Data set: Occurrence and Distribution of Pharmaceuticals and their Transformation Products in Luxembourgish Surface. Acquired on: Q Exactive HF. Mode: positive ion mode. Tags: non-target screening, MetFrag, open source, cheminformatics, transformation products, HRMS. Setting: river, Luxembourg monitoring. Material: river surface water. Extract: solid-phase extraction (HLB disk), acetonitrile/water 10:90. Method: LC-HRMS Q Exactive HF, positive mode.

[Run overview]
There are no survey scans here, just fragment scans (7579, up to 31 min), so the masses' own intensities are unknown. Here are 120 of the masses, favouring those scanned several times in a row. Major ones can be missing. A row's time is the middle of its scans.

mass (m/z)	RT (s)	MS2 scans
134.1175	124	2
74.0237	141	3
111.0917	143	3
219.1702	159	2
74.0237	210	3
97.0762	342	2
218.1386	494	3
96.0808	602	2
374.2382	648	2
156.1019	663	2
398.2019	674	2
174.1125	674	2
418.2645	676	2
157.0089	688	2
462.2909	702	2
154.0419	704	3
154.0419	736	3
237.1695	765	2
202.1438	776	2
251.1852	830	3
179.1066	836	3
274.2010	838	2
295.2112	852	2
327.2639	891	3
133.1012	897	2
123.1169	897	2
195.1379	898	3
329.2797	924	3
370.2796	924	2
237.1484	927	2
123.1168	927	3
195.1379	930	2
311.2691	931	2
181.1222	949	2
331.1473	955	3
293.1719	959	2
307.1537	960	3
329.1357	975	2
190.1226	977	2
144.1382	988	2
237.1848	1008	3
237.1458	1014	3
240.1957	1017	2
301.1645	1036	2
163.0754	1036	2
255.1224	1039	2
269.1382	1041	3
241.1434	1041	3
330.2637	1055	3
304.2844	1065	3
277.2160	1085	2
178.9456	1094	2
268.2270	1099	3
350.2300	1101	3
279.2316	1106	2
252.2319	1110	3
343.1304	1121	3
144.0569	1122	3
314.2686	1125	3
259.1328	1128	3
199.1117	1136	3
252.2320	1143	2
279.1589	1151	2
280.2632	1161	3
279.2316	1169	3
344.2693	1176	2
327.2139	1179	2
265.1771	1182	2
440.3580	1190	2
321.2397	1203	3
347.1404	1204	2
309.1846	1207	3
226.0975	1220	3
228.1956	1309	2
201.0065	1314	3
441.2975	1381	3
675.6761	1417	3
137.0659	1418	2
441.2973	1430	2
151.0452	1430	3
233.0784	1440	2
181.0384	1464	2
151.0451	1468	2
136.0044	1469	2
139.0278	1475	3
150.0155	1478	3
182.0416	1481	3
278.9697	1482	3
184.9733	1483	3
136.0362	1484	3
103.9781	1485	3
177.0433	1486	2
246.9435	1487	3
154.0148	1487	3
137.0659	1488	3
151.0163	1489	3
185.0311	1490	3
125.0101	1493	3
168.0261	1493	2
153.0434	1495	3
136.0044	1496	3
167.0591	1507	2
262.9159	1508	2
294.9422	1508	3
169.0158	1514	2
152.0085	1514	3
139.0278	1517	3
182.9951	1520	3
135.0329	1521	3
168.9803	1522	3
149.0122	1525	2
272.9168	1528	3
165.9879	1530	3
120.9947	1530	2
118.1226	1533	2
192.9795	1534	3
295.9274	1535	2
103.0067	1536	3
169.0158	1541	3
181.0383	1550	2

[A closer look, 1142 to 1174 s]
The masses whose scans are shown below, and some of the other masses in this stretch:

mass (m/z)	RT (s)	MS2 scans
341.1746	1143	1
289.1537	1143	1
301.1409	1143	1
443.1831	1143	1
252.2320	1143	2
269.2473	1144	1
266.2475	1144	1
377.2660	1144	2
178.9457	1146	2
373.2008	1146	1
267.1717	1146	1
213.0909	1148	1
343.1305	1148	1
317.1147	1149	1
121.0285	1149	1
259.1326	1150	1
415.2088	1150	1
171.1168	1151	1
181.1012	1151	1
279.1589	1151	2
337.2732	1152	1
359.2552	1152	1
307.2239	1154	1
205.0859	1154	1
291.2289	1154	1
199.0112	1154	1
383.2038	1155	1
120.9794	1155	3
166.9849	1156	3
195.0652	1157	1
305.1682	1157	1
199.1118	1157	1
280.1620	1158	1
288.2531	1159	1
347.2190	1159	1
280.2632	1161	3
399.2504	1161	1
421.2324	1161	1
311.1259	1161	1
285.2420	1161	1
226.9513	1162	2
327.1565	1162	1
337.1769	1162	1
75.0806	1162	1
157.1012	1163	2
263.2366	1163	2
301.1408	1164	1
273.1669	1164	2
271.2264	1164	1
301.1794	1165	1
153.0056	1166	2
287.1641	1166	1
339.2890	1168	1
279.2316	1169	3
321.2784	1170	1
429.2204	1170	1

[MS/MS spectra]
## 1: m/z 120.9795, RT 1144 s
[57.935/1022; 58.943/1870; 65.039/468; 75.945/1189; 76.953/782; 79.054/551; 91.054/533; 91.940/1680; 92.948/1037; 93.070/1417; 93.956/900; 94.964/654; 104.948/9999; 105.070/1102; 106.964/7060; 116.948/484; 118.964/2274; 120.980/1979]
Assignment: Likely inorganic or metal-containing ion.

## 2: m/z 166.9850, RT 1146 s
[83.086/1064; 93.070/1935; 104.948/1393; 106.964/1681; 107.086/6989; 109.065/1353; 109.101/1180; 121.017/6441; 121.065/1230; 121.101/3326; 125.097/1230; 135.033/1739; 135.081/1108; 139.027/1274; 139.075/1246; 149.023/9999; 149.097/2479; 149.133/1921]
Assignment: Likely inorganic or metal-containing ion. This scan alone may not settle the call.

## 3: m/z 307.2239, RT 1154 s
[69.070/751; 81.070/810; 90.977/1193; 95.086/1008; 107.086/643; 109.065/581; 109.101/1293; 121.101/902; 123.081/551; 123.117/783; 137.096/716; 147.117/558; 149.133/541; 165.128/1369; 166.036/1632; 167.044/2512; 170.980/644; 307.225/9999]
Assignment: Low-mass fragments fit 123.117 C9H15+, 109.101 C8H13+, 107.086 C8H11+, 95.086 C7H11+, 81.070 C6H9+, 69.070 C5H9+.

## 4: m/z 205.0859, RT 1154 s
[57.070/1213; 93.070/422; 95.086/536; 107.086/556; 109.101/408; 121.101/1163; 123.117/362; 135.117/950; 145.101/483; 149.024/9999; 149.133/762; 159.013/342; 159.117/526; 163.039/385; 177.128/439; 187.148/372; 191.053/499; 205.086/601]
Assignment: The ion is C12H13O3+.
Fragment ions:
- 57.070 C4H9+
- 93.070 C7H9+
- 107.086 C8H11+ loss of C4H2O3
- 121.101 C9H13+ loss of C3O3
- 149.024 C8H5O3+ loss of C4H8
- 205.086 precursor

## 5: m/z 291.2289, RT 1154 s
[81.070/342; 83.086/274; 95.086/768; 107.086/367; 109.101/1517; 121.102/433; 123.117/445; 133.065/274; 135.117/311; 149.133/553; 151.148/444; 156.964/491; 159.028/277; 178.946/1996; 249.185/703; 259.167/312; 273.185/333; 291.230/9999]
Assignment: Ion C17H32NaO2+, likely [M+Na]+ of C17H32O2; structure open. This ion alone may not settle the call.
Fragment ions:
- 81.070 C6H9+
- 83.086 C6H11+
- 95.086 C7H11+
- 107.086 C8H11+
- 109.101 C8H13+
- 121.102 C9H13+
- 123.117 C9H15+
- 135.117 C10H15+
- 149.133 C11H17+
- 151.148 C11H19+
- 291.230 precursor

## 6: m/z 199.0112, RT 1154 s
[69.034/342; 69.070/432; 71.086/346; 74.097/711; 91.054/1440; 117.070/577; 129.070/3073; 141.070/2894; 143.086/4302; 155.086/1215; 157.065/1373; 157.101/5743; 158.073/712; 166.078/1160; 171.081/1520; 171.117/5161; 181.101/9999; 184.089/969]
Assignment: Reads as nickel adduct ion (NiC4H13O5+). This scan alone may not settle the call.

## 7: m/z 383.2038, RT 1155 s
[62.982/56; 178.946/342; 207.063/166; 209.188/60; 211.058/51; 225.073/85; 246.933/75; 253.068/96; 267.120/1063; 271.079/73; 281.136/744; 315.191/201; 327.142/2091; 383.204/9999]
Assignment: Likely Tributyl citrate, CCCCOC(=O)CC(O)(CC(=O)OCCCC)C(=O)OCCCC (C18H32O7, [M+Na]+). Likely class: Carboxylic acids and derivatives.
Fragment ions:
- 207.063 C9H12NaO4+
- 225.073 C9H14NaO5+
- 253.068 C10H14NaO6+
- 267.120 C12H20NaO5+
- 281.136 C13H22NaO5+
- 327.142 C14H24NaO7+ loss of C4H8
- 383.204 precursor
Ranked candidates for C18H32O7 [M+Na]+:
- 87% Tributyl citrate, CCCCOC(=O)CC(O)(CC(=O)OCCCC)C(=O)OCCCC
- 6% tris(2-methylpropyl) 2-hydroxypropane-1,2,3-tricarboxylate, CC(C)COC(=O)CC(O)(CC(=O)OCC(C)C)C(=O)OCC(C)C
- 7% not listed

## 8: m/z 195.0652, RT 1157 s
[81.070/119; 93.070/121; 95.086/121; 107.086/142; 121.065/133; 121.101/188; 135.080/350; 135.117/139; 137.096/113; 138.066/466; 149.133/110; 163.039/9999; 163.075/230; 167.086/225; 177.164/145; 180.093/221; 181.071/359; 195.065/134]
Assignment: Ion C10H11O4+, likely [M+H]+ of C10H10O4; structure open. Likely class: Benzene and substituted derivatives.
Fragment ions:
- 163.039 C9H7O3+ loss of CH4O
- 195.065 precursor

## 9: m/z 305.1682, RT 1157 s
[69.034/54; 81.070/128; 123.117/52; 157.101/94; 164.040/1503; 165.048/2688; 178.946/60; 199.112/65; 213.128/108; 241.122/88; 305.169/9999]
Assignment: Tentative formulas, best first: C17H25N2OS+ 0.63. The first would be C17H24N2OS as [M+H]+. If C17H25N2OS+: assigned ions: 213.128 C15H17O+, 165.048 C8H9N2S+, 81.070 C6H9+.

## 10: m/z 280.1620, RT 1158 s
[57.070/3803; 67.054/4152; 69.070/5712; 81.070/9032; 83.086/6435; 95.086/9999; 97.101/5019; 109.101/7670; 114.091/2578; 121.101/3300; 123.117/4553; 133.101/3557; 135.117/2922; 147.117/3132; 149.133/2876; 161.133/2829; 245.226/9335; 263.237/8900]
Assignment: Low-mass fragments fit 123.117 C9H15+, 121.101 C9H13+, 114.091 C6H12NO+, 109.101 C8H13+, 97.101 C7H13+, 95.086 C7H11+, 83.086 C6H11+, 81.070 C6H9+, 69.070 C5H9+, 67.054 C5H7+, 57.070 C4H9+.

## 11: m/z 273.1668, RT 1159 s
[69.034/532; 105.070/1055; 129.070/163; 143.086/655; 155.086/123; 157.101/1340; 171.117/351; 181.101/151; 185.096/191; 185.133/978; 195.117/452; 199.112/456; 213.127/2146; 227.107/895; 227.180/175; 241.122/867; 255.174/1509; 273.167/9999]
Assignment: Low-mass fragments fit 171.117 C13H15+, 157.101 C12H13+, 155.086 C12H11+, 143.086 C11H11+, 129.070 C10H9+, 105.070 C8H9+, 69.034 C4H5O+.

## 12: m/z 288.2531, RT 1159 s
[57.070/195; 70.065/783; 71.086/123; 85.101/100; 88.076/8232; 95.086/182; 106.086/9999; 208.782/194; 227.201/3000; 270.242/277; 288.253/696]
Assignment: Putatively Lauryl diethanolamide (C16H33NO3, [M+H]+): CCCCCCCCCCCC(=O)N(CCO)CCO The spectrum does not place double bonds or branches.
Fragment ions:
- 70.065 C4H8N+
- 71.086 C5H11+
- 85.101 C6H13+
- 88.076 C4H10NO+
- 95.086 C7H11+
- 106.086 C4H12NO2+
- 227.201 C14H27O2+ loss of C2H7NO
- 270.242 C16H32NO2+ loss of H2O
- 288.253 precursor

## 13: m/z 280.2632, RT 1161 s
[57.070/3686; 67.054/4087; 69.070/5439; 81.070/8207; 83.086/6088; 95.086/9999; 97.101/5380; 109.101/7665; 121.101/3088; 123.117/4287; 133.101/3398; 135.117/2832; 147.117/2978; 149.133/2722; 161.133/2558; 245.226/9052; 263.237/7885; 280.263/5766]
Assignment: The ion is C18H34NO+.
Fragment ions:
- 57.070 C4H9+
- 67.054 C5H7+
- 69.070 C5H9+
- 81.070 C6H9+
- 83.086 C6H11+
- 95.086 C7H11+
- 97.101 C7H13+
- 109.101 C8H13+
- 121.101 C9H13+
- 123.117 C9H15+
- 133.101 C10H13+
- 135.117 C10H15+
- 147.117 C11H15+
- 149.133 C11H17+
- 245.226 C18H29+ loss of H2O + NH3
- 263.237 C18H31O+ loss of NH3
- 280.263 precursor

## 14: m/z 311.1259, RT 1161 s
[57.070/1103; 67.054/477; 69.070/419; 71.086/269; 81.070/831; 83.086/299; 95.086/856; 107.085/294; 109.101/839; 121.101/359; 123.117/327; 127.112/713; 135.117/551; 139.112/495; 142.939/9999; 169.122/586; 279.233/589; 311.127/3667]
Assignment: Low-mass fragments fit 135.117 C10H15+, 127.112 C8H15O+, 109.101 C8H13+, 95.086 C7H11+, 81.070 C6H9+, 57.070 C4H9+.

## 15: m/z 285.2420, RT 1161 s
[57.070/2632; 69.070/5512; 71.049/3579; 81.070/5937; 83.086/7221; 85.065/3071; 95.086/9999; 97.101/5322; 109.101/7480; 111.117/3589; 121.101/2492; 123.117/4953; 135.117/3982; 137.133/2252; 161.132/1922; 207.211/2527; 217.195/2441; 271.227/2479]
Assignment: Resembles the [M+H]+ spectrum of Methyl 12-hydroxyoctadecanoate (CCCCCCC(O)CCCCCCCCCCC(=O)OC, m/z 315.2894); the precursor differs by -C2H6. 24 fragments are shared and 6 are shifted. So [M+H]+ of C17H32O3. The scaffold is a hypothesis.
Fragment ions:
- 57.070 C4H9+
- 69.070 C5H9+
- 71.049 C4H7O+
- 81.070 C6H9+
- 83.086 C6H11+
- 85.065 C5H9O+
- 95.086 C7H11+
- 97.101 C7H13+
- 109.101 C8H13+
- 111.117 C8H15+
- 121.101 C9H13+
- 123.117 C9H15+
- 135.117 C10H15+
- 137.133 C10H17+
- 217.195 C16H25+

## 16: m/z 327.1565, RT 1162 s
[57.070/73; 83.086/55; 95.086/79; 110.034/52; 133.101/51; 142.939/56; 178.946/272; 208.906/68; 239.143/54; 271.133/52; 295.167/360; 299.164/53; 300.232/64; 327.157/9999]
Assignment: Ion formula probably C18H24NaO4+. This scan alone may not settle the call.

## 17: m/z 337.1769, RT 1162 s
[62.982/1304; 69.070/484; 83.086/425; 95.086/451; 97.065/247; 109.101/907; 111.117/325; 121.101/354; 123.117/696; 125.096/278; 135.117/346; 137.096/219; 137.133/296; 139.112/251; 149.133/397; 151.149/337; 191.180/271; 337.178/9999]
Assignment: Ion C20H26NaO3+, likely [M+Na]+ of C20H26O3; structure open.
Fragment ions:
- 69.070 C5H9+
- 83.086 C6H11+
- 95.086 C7H11+
- 97.065 C6H9O+
- 109.101 C8H13+
- 111.117 C8H15+
- 121.101 C9H13+
- 123.117 C9H15+
- 125.096 C8H13O+
- 135.117 C10H15+
- 137.096 C9H13O+
- 137.133 C10H17+
- 139.112 C9H15O+
- 149.133 C11H17+
- 151.149 C11H19+
- 191.180 C14H23+
- 337.178 precursor

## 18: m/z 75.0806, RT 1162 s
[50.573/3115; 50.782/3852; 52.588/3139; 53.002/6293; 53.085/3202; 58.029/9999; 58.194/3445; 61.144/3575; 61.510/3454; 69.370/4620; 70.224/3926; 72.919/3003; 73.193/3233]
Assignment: Ion C4H11O+, likely [M+H]+ of C4H10O; structure open.

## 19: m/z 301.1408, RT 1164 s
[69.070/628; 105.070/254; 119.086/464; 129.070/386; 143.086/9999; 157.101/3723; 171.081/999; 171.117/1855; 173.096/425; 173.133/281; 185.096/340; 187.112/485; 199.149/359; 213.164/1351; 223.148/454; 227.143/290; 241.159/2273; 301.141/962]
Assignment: Ion formula probably C16H22NaO4+. This scan alone may not settle the call.
Fragment ions:
- 69.070 C5H9+
- 119.086 C9H11+
- 143.086 C11H11+
- 157.101 C12H13+
- 171.081 C12H11O+
- 171.117 C13H15+
- 173.096 C12H13O+
- 187.112 C13H15O+
- 301.141 precursor

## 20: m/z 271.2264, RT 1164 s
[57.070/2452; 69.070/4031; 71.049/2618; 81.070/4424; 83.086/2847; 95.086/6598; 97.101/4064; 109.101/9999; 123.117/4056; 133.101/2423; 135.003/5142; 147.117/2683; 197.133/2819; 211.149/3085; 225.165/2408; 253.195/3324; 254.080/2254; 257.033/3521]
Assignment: The ion is C16H31O3+.
Fragment ions:
- 57.070 C4H9+
- 69.070 C5H9+
- 71.049 C4H7O+
- 81.070 C6H9+
- 83.086 C6H11+
- 95.086 C7H11+
- 97.101 C7H13+
- 109.101 C8H13+
- 123.117 C9H15+
- 133.101 C10H13+
- 147.117 C11H15+

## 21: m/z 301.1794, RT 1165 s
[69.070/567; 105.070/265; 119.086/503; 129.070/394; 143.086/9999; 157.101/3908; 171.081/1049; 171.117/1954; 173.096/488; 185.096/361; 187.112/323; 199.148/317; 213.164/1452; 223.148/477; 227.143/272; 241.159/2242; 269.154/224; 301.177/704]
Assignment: The ion is C19H25O3+.
Fragment ions:
- 69.070 C5H9+
- 119.086 C9H11+
- 143.086 C11H11+
- 157.101 C12H13+
- 171.081 C12H11O+
- 171.117 C13H15+
- 173.096 C12H13O+
- 213.164 C16H21+ loss of C3H4O3
- 223.148 C17H19+ loss of C2H6O3
- 241.159 C17H21O+ loss of C2H4O2

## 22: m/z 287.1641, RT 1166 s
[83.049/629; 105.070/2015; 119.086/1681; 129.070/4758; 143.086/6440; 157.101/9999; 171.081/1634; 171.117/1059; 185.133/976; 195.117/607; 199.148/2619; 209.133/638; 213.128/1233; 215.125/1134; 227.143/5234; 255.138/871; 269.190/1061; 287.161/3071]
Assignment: The ion is C18H23O3+.
Fragment ions:
- 83.049 C5H7O+
- 105.070 C8H9+
- 119.086 C9H11+
- 129.070 C10H9+
- 143.086 C11H11+
- 157.101 C12H13+
- 171.081 C12H11O+
- 171.117 C13H15+
- 185.133 C14H17+
- 195.117 C15H15+ loss of C3H8O3
- 199.148 C15H19+ loss of C3H4O3
- 209.133 C16H17+ loss of C2H6O3
- 213.128 C15H17O+ loss of C3H6O2
- 227.143 C16H19O+ loss of C2H4O2
- 255.138 C17H19O2+ loss of CH4O

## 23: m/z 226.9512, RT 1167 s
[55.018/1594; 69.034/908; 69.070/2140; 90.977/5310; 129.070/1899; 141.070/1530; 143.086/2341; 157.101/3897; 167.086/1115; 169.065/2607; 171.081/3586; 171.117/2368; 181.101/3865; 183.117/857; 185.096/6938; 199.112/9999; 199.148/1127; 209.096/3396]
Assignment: Likely salt cluster ion. This scan alone may not settle the call.

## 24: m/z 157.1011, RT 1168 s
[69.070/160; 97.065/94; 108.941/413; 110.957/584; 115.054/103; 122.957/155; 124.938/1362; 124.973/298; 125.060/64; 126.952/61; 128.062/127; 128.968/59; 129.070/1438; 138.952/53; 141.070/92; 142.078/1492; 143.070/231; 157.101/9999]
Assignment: The ion is C12H13+.
Fragment ions:
- 69.070 C5H9+ loss of C7H4
- 115.054 C9H7+ loss of C3H6
- 129.070 C10H9+ loss of C2H4
- 141.070 C11H9+ loss of CH4
- 142.078 C11H10+•
- 157.101 precursor

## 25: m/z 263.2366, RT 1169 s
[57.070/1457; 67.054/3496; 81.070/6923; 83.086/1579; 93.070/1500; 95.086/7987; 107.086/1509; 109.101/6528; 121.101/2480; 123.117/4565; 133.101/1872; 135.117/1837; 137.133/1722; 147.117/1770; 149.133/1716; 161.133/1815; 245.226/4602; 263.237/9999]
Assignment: The ion is C18H31O+.
Fragment ions:
- 57.070 C4H9+
- 67.054 C5H7+
- 81.070 C6H9+
- 83.086 C6H11+
- 93.070 C7H9+
- 95.086 C7H11+
- 107.086 C8H11+
- 109.101 C8H13+
- 121.101 C9H13+
- 123.117 C9H15+
- 133.101 C10H13+
- 135.117 C10H15+
- 137.133 C10H17+
- 147.117 C11H15+
- 149.133 C11H17+
- 161.133 C12H17+
- 245.226 C18H29+ loss of H2O
- 263.237 precursor

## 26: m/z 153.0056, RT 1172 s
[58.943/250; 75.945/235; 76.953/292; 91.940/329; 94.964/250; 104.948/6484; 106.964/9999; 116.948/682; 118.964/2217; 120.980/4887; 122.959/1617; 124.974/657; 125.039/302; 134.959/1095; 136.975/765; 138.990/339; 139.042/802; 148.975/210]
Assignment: Likely inorganic or metal-containing ion.

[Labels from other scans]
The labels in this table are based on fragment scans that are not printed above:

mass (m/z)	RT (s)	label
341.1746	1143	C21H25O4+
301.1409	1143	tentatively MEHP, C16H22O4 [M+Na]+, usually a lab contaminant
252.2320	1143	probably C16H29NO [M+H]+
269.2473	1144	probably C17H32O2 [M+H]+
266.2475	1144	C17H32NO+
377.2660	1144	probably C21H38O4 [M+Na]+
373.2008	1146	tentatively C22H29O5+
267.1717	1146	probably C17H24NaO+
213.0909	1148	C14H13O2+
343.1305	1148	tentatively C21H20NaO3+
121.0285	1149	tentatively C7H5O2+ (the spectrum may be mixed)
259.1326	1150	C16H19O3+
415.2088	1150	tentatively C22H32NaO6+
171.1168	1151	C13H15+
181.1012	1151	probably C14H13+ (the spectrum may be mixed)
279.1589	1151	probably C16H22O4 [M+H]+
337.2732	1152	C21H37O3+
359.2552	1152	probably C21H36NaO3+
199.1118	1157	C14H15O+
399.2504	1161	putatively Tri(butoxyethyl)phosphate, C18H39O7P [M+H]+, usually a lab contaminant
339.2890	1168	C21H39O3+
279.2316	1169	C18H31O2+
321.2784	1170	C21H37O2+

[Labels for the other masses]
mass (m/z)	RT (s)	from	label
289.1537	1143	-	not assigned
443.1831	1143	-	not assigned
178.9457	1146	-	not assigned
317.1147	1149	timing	probably [M+K]+ of the molecule that gives 279.1589 (C16H22O4)
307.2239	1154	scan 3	not assigned
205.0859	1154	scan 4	C12H13O3+
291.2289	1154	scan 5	probably C17H32O2 [M+Na]+
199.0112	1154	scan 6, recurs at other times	probably a nickel adduct ion (perhaps background, or a peak's tail)
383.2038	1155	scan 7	likely Tributyl citrate, C18H32O7 [M+Na]+, usually a lab contaminant
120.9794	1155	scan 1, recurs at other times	probably an inorganic or metal-containing ion (perhaps background, or a peak's tail)
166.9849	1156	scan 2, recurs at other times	probably an inorganic or metal-containing ion (perhaps background, or a peak's tail)
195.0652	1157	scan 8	probably C10H10O4 [M+H]+
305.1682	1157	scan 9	not assigned
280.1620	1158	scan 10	not assigned
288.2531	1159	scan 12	putatively Lauryl diethanolamide or an isomer, C16H33NO3 [M+H]+, usually a lab contaminant
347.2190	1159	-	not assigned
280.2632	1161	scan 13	C18H34NO+
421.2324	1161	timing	probably [M+Na]+ of the molecule that gives 399.2504 (putatively Tri(butoxyethyl)phosphate), usually a lab contaminant
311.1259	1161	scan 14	not assigned
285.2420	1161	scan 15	probably C17H32O3 [M+H]+
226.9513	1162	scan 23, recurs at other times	probably a salt cluster ion (perhaps background, or a peak's tail)
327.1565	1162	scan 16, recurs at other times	tentatively C18H24NaO4+ (perhaps background, or a peak's tail)
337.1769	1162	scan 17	probably C20H26O3 [M+Na]+
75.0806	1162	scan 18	probably C4H10O [M+H]+
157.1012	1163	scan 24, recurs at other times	C12H13+ (perhaps background, or a peak's tail)
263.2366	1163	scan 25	C18H31O+
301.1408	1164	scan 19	tentatively C16H22NaO4+
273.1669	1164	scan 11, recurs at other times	not assigned (perhaps background, or a peak's tail)
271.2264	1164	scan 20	C16H31O3+
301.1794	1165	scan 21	C19H25O3+
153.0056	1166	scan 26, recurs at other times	probably an inorganic or metal-containing ion (perhaps background, or a peak's tail)
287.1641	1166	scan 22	C18H23O3+
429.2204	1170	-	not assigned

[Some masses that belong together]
- At 1151 s, 2 masses probably come from one molecule, C16H22O4: 279.1589 [M+H]+ and 317.1147 [M+K]+.
- At 1161 s, 2 masses probably come from one molecule, putatively Tri(butoxyethyl)phosphate (C18H39O7P), usually a lab contaminant: 399.2504 [M+H]+ and 421.2324 [M+Na]+.